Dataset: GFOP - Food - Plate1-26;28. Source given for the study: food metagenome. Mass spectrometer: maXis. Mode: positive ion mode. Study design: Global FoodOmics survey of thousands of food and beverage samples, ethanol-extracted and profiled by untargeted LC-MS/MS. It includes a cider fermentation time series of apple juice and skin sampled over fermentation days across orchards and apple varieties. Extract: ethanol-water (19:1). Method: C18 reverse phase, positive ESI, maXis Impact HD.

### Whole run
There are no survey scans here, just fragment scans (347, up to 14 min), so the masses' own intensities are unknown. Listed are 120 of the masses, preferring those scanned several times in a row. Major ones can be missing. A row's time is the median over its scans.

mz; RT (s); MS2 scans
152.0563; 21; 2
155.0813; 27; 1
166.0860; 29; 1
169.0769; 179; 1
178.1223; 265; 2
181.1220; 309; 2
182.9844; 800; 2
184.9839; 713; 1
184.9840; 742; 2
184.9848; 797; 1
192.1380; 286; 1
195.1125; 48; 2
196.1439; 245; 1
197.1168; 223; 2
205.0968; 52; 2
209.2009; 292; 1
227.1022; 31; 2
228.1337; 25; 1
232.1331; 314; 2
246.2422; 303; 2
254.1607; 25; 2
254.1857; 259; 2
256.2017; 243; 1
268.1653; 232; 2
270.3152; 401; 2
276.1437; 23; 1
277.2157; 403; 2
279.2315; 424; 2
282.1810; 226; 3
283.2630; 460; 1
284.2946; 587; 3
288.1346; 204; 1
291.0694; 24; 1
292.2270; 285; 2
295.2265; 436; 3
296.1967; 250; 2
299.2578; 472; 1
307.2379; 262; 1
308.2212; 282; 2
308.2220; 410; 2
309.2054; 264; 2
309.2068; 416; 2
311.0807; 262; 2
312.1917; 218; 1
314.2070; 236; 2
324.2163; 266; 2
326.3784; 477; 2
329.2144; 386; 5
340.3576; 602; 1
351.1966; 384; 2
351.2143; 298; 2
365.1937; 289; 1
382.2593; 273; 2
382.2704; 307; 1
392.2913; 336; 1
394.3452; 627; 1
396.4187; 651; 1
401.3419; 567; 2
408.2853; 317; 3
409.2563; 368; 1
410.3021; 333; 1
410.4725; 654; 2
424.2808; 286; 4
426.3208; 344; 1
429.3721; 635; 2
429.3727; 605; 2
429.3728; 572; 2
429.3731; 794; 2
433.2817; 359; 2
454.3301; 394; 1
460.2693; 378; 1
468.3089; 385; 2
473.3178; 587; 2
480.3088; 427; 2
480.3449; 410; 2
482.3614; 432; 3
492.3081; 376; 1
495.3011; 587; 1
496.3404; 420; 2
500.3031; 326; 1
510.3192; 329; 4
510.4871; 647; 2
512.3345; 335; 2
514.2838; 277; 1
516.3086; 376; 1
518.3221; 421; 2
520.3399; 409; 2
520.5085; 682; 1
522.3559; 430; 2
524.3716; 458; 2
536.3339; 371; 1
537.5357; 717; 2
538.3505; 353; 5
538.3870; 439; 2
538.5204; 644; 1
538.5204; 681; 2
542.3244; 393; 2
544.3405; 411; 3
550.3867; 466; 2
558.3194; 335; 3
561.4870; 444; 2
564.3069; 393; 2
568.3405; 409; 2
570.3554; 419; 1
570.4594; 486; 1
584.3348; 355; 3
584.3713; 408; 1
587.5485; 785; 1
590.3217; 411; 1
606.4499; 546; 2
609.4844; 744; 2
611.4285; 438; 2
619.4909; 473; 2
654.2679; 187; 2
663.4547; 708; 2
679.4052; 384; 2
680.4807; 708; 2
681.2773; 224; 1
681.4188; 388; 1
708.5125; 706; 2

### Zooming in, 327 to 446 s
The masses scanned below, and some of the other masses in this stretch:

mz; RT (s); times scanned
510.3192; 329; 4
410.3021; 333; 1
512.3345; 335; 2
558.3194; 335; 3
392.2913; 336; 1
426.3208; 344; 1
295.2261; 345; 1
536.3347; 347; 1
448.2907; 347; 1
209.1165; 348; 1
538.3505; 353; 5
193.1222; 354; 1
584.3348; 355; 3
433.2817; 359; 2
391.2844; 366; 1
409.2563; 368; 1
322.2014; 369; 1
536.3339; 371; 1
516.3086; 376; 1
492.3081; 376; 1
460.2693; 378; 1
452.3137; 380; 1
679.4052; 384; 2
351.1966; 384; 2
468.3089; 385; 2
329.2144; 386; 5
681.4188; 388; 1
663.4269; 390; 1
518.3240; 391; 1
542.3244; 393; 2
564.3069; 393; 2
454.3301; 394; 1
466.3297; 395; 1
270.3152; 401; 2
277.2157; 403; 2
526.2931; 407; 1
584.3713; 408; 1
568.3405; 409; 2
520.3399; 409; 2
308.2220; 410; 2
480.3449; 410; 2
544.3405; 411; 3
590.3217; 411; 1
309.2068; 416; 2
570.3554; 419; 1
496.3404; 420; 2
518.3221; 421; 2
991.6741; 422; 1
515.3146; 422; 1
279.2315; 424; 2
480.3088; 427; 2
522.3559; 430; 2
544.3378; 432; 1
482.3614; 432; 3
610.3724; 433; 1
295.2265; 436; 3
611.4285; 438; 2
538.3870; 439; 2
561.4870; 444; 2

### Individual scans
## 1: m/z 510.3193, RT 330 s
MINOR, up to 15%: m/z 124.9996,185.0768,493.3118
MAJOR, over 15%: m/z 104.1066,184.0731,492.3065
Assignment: Tentatively the lipid LPC 16:1;O (C24H48NO8P, [M+H]+). (p = 0.94).
Fragment ions: 104.1066 = C5H14NO+; 124.9996 = C2H6O4P+; 184.0731 = C5H15NO4P+; 492.3065 = C24H47NO7P+ (loss of H2O)

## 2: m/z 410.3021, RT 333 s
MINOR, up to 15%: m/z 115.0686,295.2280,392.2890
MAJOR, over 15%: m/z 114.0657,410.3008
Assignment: Candidate ion formulas, none certain: C22H40N3O4+ 0.70. If right, neutral C22H39N3O4, [M+H]+. Under C22H40N3O4+: fragment formulas: 392.2890 C22H38N3O3+, 114.0657 C4H8N3O+. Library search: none.

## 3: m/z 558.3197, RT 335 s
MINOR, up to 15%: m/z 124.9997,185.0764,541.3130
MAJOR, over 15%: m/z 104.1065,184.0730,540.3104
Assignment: Ion C28H49NO8P+, likely [M+H]+ of C28H48NO8P; structure open. (p = 0.91).
Fragment ions: 104.1065 = C5H14NO+; 124.9997 = C2H6O4P+; 184.0730 = C5H15NO4P+

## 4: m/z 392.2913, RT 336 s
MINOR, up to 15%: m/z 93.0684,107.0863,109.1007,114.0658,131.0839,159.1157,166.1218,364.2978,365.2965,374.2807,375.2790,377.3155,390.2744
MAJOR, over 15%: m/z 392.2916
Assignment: Mass differences fit H2O to 374.2807. Small ions: 159.1157 C12H15+, 109.1007 C8H13+. Candidate ion formulas, none certain: C20H43NO4P+ 0.28. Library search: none.

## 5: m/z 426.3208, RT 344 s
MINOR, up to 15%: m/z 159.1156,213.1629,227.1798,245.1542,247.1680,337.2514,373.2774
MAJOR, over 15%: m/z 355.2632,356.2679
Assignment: cholic acid, CC(CCC(=O)O)C1CCC2C3C(O)CC4CC(O)CCC4(C)C3CC(O)C12C or a close isomer (C24H40O5, [M+NH4]+). (p = 0.98).
Fragment ions: 159.1156 = C12H15+; 213.1629 = C16H21+; 227.1798 = C17H23+; 337.2514 = C24H33O+; 355.2632 = C24H35O2+
Ranked candidates for C24H40O5 [M+NH4]+: 45% cholic acid, CC(CCC(=O)O)C1CCC2C3C(O)CC4CC(O)CCC4(C)C3CC(O)C12C; 10% Muricholic acid, CC(CCC(=O)O)C1CCC2C3C(O)C(O)C4CC(O)CCC4(C)C3CCC12C; 7% CC(CCC(=O)O)C1C(O)CC2C3C(O)CC4CCCCC4(C)C3CC(O)C21C; 5% CC(CCC(=O)O)C1CC(O)C2C3CCC4CC(O)CCC4(C)C3C(O)CC12C; 4% 1,3,12-Trihydroxycholan-24-oic acid, CC(CCC(=O)O)C1CCC2C3CCC4CC(O)CC(O)C4(C)C3CC(O)C12C; 29% none of these

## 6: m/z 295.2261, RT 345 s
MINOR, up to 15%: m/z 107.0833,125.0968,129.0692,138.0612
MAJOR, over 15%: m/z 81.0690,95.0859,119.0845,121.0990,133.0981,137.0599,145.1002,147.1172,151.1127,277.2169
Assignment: The ion is C18H31O3+. (p = 1.00).
Fragment ions: 81.0690 = C6H9+; 95.0859 = C7H11+; 119.0845 = C9H11+; 129.0692 = C10H9+; 137.0599 = C8H9O2+; 145.1002 = C11H13+; 147.1172 = C11H15+; 277.2169 = C18H29O2+ (loss of H2O)

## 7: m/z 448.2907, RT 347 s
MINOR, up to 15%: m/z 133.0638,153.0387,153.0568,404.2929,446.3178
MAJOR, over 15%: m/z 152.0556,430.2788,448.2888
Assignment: Ion C23H38N5O4+, likely [M+H]+ of C23H37N5O4; structure open. (p = 0.78).
Fragment ions: 133.0638 = C9H9O+; 152.0556 = C5H6N5O+; 430.2788 = C23H36N5O3+ (loss of H2O); 448.2888 = C23H38N5O4+ precursor
Ranked candidates for C23H37N5O4 [M+H]+: 18% O=C(O)CCCCCCCCCCCCCCCCC(=O)Nc1nc2[nH]cnc2c(=O)[nH]1 (in silico); 82% none of these

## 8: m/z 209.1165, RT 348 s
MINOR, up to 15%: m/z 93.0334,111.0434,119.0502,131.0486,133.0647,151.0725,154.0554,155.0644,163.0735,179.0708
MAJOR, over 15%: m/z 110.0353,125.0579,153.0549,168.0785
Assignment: Ion C12H17O3+, likely [M+H]+ of C12H16O3; structure open. (p = 0.99).
Fragment ions: 93.0334 = C6H5O+; 110.0353 = C6H6O2+•; 111.0434 = C6H7O2+ (loss of C6H10O); 131.0486 = C9H7O+; 133.0647 = C9H9O+ (loss of C3H8O2); 153.0549 = C8H9O3+ (loss of C4H8); 168.0785 = C9H12O3+•
Ranked candidates for C12H16O3 [M+H]+: 55% Elemicin, C=CCc1cc(OC)c(OC)c(OC)c1; 20% gamma-Asarone, C=CCc1cc(OC)c(OC)cc1OC; 25% none of these

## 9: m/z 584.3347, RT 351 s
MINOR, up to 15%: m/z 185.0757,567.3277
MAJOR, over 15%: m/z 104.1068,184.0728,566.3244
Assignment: Ion C30H51NO8P+, likely [M+H]+ of C30H50NO8P; structure open. (p = 0.95).
Fragment ions: 104.1068 = C5H14NO+; 184.0728 = C5H15NO4P+; 566.3244 = C30H49NO7P+ (loss of H2O)

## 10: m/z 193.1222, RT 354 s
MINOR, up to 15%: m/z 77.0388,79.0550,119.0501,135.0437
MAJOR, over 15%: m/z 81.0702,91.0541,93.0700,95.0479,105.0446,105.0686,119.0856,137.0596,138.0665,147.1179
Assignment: The ion is C12H17O2+. May be an in-source fragment. (p = 0.92).
Fragment ions: 77.0388 = C6H5+; 81.0702 = C6H9+; 91.0541 = C7H7+; 93.0700 = C7H9+; 95.0479 = C6H7O+ (loss of C6H10O); 119.0856 = C9H11+ (loss of C3H6O2); 135.0437 = C8H7O2+ (loss of C4H10); 137.0596 = C8H9O2+ (loss of C4H8); 138.0665 = C8H10O2+•

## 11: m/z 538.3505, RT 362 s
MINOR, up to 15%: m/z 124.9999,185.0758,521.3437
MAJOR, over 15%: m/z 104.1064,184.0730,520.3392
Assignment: Lipid LPC 18:1;O (C26H52NO8P, [M+H]+); chains and positions are not fixed. (p = 0.91).
Fragment ions: 104.1064 = C5H14NO+; 124.9999 = C2H6O4P+; 184.0730 = C5H15NO4P+; 520.3392 = C26H51NO7P+ (loss of H2O)

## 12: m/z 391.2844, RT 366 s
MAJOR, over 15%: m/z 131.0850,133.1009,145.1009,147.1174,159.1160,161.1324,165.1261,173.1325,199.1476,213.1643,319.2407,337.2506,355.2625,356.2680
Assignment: The ion is C24H39O4+. (p = 1.00).
Fragment ions: 131.0850 = C10H11+; 133.1009 = C10H13+; 145.1009 = C11H13+; 147.1174 = C11H15+; 159.1160 = C12H15+; 161.1324 = C12H17+; 165.1261 = C11H17O+; 173.1325 = C13H17+; 199.1476 = C15H19+; 213.1643 = C16H21+; 319.2407 = C24H31+; 337.2506 = C24H33O+ (loss of 3 H2O); 355.2625 = C24H35O2+ (loss of 2 H2O)

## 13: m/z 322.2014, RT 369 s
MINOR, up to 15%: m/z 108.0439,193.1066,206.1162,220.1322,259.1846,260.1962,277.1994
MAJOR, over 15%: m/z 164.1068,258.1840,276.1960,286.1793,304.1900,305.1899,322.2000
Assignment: Ion C18H28NO4+, likely [M+H]+ of C18H27NO4; structure open. (p = 0.96).
Fragment ions: 108.0439 = C6H6NO+; 164.1068 = C10H14NO+; 206.1162 = C12H16NO2+; 220.1322 = C13H18NO2+; 258.1840 = C17H24NO+ (loss of CH2O2 + H2O); 276.1960 = C17H26NO2+ (loss of CH2O2); 286.1793 = C18H24NO2+ (loss of 2 H2O); 304.1900 = C18H26NO3+ (loss of H2O); 322.2000 = C18H28NO4+ precursor

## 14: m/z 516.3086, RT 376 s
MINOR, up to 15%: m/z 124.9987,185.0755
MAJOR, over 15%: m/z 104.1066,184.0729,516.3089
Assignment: Level 3: LPC 18:4 | C26H46NO7P | [M+H]+. The chain is known only by its carbons and double bonds.
Fragment ions: 104.1066 = C5H14NO+; 124.9987 = C2H6O4P+; 184.0729 = C5H15NO4P+; 516.3089 = C26H47NO7P+ precursor

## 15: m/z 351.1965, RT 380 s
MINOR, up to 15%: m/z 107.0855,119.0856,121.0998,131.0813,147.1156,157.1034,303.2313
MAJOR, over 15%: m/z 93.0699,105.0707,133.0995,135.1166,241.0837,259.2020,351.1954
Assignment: Tentative composition C18H32NaO3S+. This ion alone may not settle the call. (p = 0.74).
Fragment ions: 93.0699 = C7H9+; 107.0855 = C8H11+; 119.0856 = C9H11+; 135.1166 = C10H15+; 147.1156 = C11H15+; 157.1034 = C9H17S+; 259.2020 = C16H28NaO+ (loss of C2H4O2S); 351.1954 = C18H32NaO3S+ precursor

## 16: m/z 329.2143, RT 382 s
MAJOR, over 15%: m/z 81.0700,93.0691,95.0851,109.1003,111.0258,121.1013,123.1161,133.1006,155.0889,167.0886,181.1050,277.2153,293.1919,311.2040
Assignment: Tentative composition C18H33O3S+. (p = 0.76).
Fragment ions: 81.0700 = C6H9+; 93.0691 = C7H9+; 95.0851 = C7H11+; 109.1003 = C8H13+; 111.0258 = C6H7S+; 121.1013 = C9H13+; 123.1161 = C9H15+; 133.1006 = C10H13+; 155.0889 = C9H15S+; 167.0886 = C10H15S+; 181.1050 = C11H17S+; 277.2153 = C18H29O2+; 293.1919 = C18H29OS+ (loss of 2 H2O); 311.2040 = C18H31O2S+ (loss of H2O)

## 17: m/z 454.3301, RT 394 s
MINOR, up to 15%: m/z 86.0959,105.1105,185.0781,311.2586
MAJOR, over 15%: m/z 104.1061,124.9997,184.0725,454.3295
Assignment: Likely the lipid LPC O-14:0 (C22H48NO6P, [M+H]+). (p = 0.80).
Fragment ions: 86.0959 = C5H12N+; 104.1061 = C5H14NO+; 124.9997 = C2H6O4P+; 184.0725 = C5H15NO4P+; 311.2586 = C19H35O3+; 454.3295 = C22H49NO6P+ precursor

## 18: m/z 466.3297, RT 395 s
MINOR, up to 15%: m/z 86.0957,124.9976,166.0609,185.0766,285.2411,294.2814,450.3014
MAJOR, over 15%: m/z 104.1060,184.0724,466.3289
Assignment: Tentatively the lipid LPC O-15:1 (C23H48NO6P, [M+H]+). (p = 0.82).
Fragment ions: 86.0957 = C5H12N+; 104.1060 = C5H14NO+; 184.0724 = C5H15NO4P+; 285.2411 = C17H33O3+; 466.3289 = C23H49NO6P+ precursor

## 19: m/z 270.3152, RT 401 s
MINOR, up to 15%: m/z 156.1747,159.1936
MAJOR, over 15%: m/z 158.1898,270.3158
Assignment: The ion is C18H40N+. (p = 1.00). Class: Organonitrogen compounds.
Fragment ions: 156.1747 = C10H22N+; 158.1898 = C10H24N+; 270.3158 = C18H40N+ precursor

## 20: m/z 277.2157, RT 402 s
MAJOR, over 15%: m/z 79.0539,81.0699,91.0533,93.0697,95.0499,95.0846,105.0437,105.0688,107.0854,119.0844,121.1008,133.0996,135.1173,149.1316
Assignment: The ion is C18H29O2+. (p = 1.00).
Fragment ions: 79.0539 = C6H7+; 81.0699 = C6H9+; 91.0533 = C7H7+; 93.0697 = C7H9+; 95.0846 = C7H11+; 105.0688 = C8H9+; 107.0854 = C8H11+; 119.0844 = C9H11+; 121.1008 = C9H13+; 135.1173 = C10H15+; 149.1316 = C11H17+

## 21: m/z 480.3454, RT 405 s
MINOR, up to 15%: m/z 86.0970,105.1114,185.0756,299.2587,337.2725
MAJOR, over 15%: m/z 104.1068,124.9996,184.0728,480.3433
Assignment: Ion C24H51NO6P+, likely [M+H]+ of C24H50NO6P; structure open. (p = 0.95).
Fragment ions: 86.0970 = C5H12N+; 104.1068 = C5H14NO+; 124.9996 = C2H6O4P+; 184.0728 = C5H15NO4P+; 299.2587 = C18H35O3+; 337.2725 = C21H37O3+; 480.3433 = C24H51NO6P+ precursor

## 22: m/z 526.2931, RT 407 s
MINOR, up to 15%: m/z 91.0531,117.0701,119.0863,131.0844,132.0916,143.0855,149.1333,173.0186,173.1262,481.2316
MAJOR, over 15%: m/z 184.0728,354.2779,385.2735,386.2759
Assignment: Tentative composition C27H45NO7P+. (p = 0.80).
Fragment ions: 91.0531 = C7H7+; 117.0701 = C9H9+; 131.0844 = C10H11+; 143.0855 = C11H11+; 184.0728 = C5H15NO4P+; 354.2779 = C24H36NO+; 385.2735 = C25H37O3+; 481.2316 = C25H38O7P+ (loss of C2H7N)

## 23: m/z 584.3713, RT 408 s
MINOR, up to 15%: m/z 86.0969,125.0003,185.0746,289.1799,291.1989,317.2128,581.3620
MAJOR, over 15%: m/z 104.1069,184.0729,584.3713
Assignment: [M+H]+ of LPC 23:5, C31H54NO7P (rule-based lipid annotation).
Fragment ions: 86.0969 = C5H12N+; 104.1069 = C5H14NO+; 125.0003 = C2H6O4P+; 184.0729 = C5H15NO4P+; 289.1799 = C18H25O3+

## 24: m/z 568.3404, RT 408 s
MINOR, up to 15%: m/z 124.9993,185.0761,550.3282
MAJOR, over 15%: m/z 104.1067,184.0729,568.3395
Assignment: [M+H]+ of LPC 22:6, C30H50NO7P (rule-based lipid annotation).
Fragment ions: 104.1067 = C5H14NO+; 124.9993 = C2H6O4P+; 184.0729 = C5H15NO4P+; 550.3282 = C30H49NO6P+ (loss of H2O); 568.3395 = C30H51NO7P+ precursor

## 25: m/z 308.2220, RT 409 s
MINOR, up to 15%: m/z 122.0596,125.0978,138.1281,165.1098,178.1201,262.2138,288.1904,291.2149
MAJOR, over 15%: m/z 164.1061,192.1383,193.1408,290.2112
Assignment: The ion is C18H30NO3+. (p = 1.00).
Fragment ions: 122.0596 = C7H8NO+; 138.1281 = C9H16N+; 164.1061 = C10H14NO+; 192.1383 = C12H18NO+; 290.2112 = C18H28NO2+ (loss of H2O)

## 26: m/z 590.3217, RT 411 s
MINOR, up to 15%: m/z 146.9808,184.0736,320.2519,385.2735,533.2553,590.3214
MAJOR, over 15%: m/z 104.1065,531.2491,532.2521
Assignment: Comes out with scan 24, and together they fit one molecule, C30H50NO7P, as [M+H]+ there and [M+Na]+ here. Tentatively the lipid LPC 22:6 (C30H50NO7P, [M+Na]+). (p = 0.62).
Fragment ions: 104.1065 = C5H14NO+; 146.9808 = C2H5NaO4P+; 385.2735 = C25H37O3+; 531.2491 = C27H41NaO7P+ (loss of C3H9N); 590.3214 = C30H50NNaO7P+ precursor

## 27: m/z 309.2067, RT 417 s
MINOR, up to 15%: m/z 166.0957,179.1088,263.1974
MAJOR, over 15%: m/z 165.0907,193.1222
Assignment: Ion C18H29O4+, likely [M+H]+ of C18H28O4; structure open. (p = 0.96).
Fragment ions: 165.0907 = C10H13O2+; 193.1222 = C12H17O2+

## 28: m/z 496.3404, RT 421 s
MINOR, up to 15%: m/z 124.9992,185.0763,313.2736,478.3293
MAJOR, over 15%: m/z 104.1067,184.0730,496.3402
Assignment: Fragments are those of a lysophosphatidylcholine. Mass fits LPC 16:0, C24H50NO7P, as [M+H]+.
Fragment ions: 104.1067 = C5H14NO+; 124.9992 = C2H6O4P+; 184.0730 = C5H15NO4P+; 313.2736 = C19H37O3+; 478.3293 = C24H49NO6P+ (loss of H2O); 496.3402 = C24H51NO7P+ precursor

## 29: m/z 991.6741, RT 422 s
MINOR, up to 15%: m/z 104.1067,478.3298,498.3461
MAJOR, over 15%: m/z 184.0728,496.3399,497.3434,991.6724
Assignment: Comes out with scan 28, and the two masses fit one molecule, C24H50NO7P, as [M+H]+ there and [2M+H]+ here. So this ion is probably C48H101N2O14P2+.
Fragment ions: 104.1067 = C5H14NO+; 184.0728 = C5H15NO4P+; 991.6724 = C48H101N2O14P2+ precursor

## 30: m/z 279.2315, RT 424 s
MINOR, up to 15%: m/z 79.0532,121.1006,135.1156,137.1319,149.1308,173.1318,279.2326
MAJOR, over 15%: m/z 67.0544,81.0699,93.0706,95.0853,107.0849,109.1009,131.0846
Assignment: The ion is C18H31O2+. (p = 1.00).
Fragment ions: 67.0544 = C5H7+; 79.0532 = C6H7+; 81.0699 = C6H9+; 95.0853 = C7H11+; 107.0849 = C8H11+; 109.1009 = C8H13+; 121.1006 = C9H13+; 131.0846 = C10H11+; 135.1156 = C10H15+; 137.1319 = C10H17+; 279.2326 = C18H31O2+ precursor

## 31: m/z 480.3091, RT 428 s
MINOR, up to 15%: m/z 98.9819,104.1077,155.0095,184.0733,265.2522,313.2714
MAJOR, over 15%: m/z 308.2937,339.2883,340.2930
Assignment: The ion is C23H47NO7P+. (p = 1.00). Class: Glycerophospholipids.
Fragment ions: 155.0095 = C3H8O5P+; 184.0733 = C5H15NO4P+; 265.2522 = C18H33O+; 308.2937 = C20H38NO+; 313.2714 = C19H37O3+; 339.2883 = C21H39O3+

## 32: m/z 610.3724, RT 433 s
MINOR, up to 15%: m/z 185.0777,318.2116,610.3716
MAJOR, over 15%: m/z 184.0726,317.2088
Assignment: Tentatively the lipid PC 21:1;O2 (C29H56NO10P, [M+H]+). (p = 0.85).
Fragment ions: 184.0726 = C5H15NO4P+; 317.2088 = C20H29O3+; 610.3716 = C29H57NO10P+ precursor

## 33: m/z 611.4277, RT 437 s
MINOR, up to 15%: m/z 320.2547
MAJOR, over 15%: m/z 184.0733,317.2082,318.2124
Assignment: Tentative composition C36H60NaO6+. (p = 0.55).
Fragment ions: 317.2082 = C18H30NaO3+

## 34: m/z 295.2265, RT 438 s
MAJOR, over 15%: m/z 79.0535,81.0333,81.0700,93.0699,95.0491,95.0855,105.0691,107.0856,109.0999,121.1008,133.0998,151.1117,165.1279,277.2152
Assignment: Tentatively the lipid FA 18:3;O (C18H30O3, [M+H]+). (p = 0.69).
Fragment ions: 79.0535 = C6H7+; 81.0333 = C5H5O+; 81.0700 = C6H9+; 93.0699 = C7H9+; 95.0491 = C6H7O+; 95.0855 = C7H11+; 105.0691 = C8H9+; 107.0856 = C8H11+; 109.0999 = C8H13+; 121.1008 = C9H13+; 133.0998 = C10H13+; 151.1117 = C10H15O+; 277.2152 = C18H29O2+ (loss of H2O)

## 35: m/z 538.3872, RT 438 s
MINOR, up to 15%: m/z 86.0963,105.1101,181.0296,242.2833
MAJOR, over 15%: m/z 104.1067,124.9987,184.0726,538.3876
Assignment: LPC 19:0, C27H56NO7P, [M+H]+; lysophosphatidylcholine by its class-specific fragments.
Fragment ions: 86.0963 = C5H12N+; 104.1067 = C5H14NO+; 124.9987 = C2H6O4P+; 184.0726 = C5H15NO4P+; 242.2833 = C16H36N+; 538.3876 = C27H57NO7P+ precursor

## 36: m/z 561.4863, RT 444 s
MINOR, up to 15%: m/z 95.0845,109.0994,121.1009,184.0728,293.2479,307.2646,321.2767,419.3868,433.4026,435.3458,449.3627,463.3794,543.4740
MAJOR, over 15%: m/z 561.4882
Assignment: Mass differences fit H2O to 543.4740. Small ions: 121.1009 C9H13+, 95.0845 C7H11+. No confident formula. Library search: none.

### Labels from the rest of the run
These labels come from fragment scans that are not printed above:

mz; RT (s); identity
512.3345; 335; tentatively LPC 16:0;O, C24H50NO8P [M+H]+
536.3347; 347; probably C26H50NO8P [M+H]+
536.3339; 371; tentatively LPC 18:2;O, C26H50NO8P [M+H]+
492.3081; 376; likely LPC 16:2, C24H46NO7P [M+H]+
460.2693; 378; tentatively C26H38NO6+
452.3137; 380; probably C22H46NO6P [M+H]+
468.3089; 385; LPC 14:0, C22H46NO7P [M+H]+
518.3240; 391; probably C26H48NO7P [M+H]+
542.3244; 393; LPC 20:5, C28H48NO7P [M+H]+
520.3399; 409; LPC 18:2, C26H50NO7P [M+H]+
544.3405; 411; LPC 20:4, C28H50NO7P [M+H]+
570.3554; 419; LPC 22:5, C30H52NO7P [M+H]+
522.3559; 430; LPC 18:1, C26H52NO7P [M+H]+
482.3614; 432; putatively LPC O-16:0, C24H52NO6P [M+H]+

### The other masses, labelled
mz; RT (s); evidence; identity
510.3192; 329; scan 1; tentatively LPC 16:1;O, C24H48NO8P [M+H]+
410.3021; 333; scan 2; unlabelled
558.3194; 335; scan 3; probably C28H48NO8P [M+H]+
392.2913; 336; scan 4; unlabelled
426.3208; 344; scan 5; cholic acid or an isomer, C24H40O5 [M+NH4]+
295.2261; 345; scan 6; C18H31O3+
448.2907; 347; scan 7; probably C23H37N5O4 [M+H]+
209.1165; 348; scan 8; probably C12H16O3 [M+H]+
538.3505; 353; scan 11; LPC 18:1;O, C26H52NO8P [M+H]+
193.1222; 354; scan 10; probably C12H17O2+
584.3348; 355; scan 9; probably C30H50NO8P [M+H]+
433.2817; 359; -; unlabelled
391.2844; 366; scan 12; C24H39O4+
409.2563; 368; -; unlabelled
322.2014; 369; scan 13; probably C18H27NO4 [M+H]+
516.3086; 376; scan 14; LPC 18:4, C26H46NO7P [M+H]+
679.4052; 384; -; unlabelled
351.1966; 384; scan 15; tentatively C18H32NaO3S+
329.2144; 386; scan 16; tentatively C18H33O3S+
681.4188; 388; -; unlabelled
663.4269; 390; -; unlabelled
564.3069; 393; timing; probably [M+Na]+ of the molecule that gives 542.3244 (LPC 20:5)
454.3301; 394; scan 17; likely LPC O-14:0, C22H48NO6P [M+H]+
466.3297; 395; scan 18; tentatively LPC O-15:1, C23H48NO6P [M+H]+
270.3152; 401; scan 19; C18H40N+
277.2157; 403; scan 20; C18H29O2+
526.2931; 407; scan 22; tentatively C27H45NO7P+
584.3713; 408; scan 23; LPC 23:5, C31H54NO7P [M+H]+
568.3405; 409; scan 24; LPC 22:6, C30H50NO7P [M+H]+
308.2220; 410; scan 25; C18H30NO3+
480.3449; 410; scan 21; probably C24H50NO6P [M+H]+
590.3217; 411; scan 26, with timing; probably [M+Na]+ of the molecule that gives 568.3405 (LPC 22:6)
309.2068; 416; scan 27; probably C18H28O4 [M+H]+
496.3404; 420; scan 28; LPC 16:0, C24H50NO7P [M+H]+
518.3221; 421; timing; probably [M+Na]+ of the molecule that gives 496.3404 (LPC 16:0)
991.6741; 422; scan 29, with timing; probably [2M+H]+ of the molecule that gives 496.3404 (LPC 16:0)
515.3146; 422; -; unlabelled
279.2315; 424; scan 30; C18H31O2+
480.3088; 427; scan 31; C23H47NO7P+
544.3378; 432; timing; probably [M+Na]+ of the molecule that gives 522.3559 (LPC 18:1)
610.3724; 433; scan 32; tentatively PC 21:1;O2, C29H56NO10P [M+H]+
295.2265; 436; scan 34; tentatively FA 18:3;O, C18H30O3 [M+H]+
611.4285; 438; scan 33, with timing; probably [2M+Na]+ of the molecule that gives 295.2265 (tentatively FA 18:3;O)
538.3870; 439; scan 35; LPC 19:0, C27H56NO7P [M+H]+
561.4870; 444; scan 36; unlabelled

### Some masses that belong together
- At 393 s, 2 masses probably come from one molecule, LPC 20:5 (C28H48NO7P): 542.3244 [M+H]+ and 564.3069 [M+Na]+.
- At 409 s, 2 masses probably come from one molecule, LPC 22:6 (C30H50NO7P): 568.3405 [M+H]+ and 590.3217 [M+Na]+.
- At 420 s, 3 masses probably come from one molecule, LPC 16:0 (C24H50NO7P): 496.3404 [M+H]+, 518.3221 [M+Na]+ and 991.6741 [2M+H]+.
- At 430 s, 2 masses probably come from one molecule, LPC 18:1 (C26H52NO7P): 522.3559 [M+H]+ and 544.3378 [M+Na]+.
- At 436 s, 2 masses probably come from one molecule, tentatively FA 18:3;O (C18H30O3): 295.2265 [M+H]+ and 611.4285 [2M+Na]+.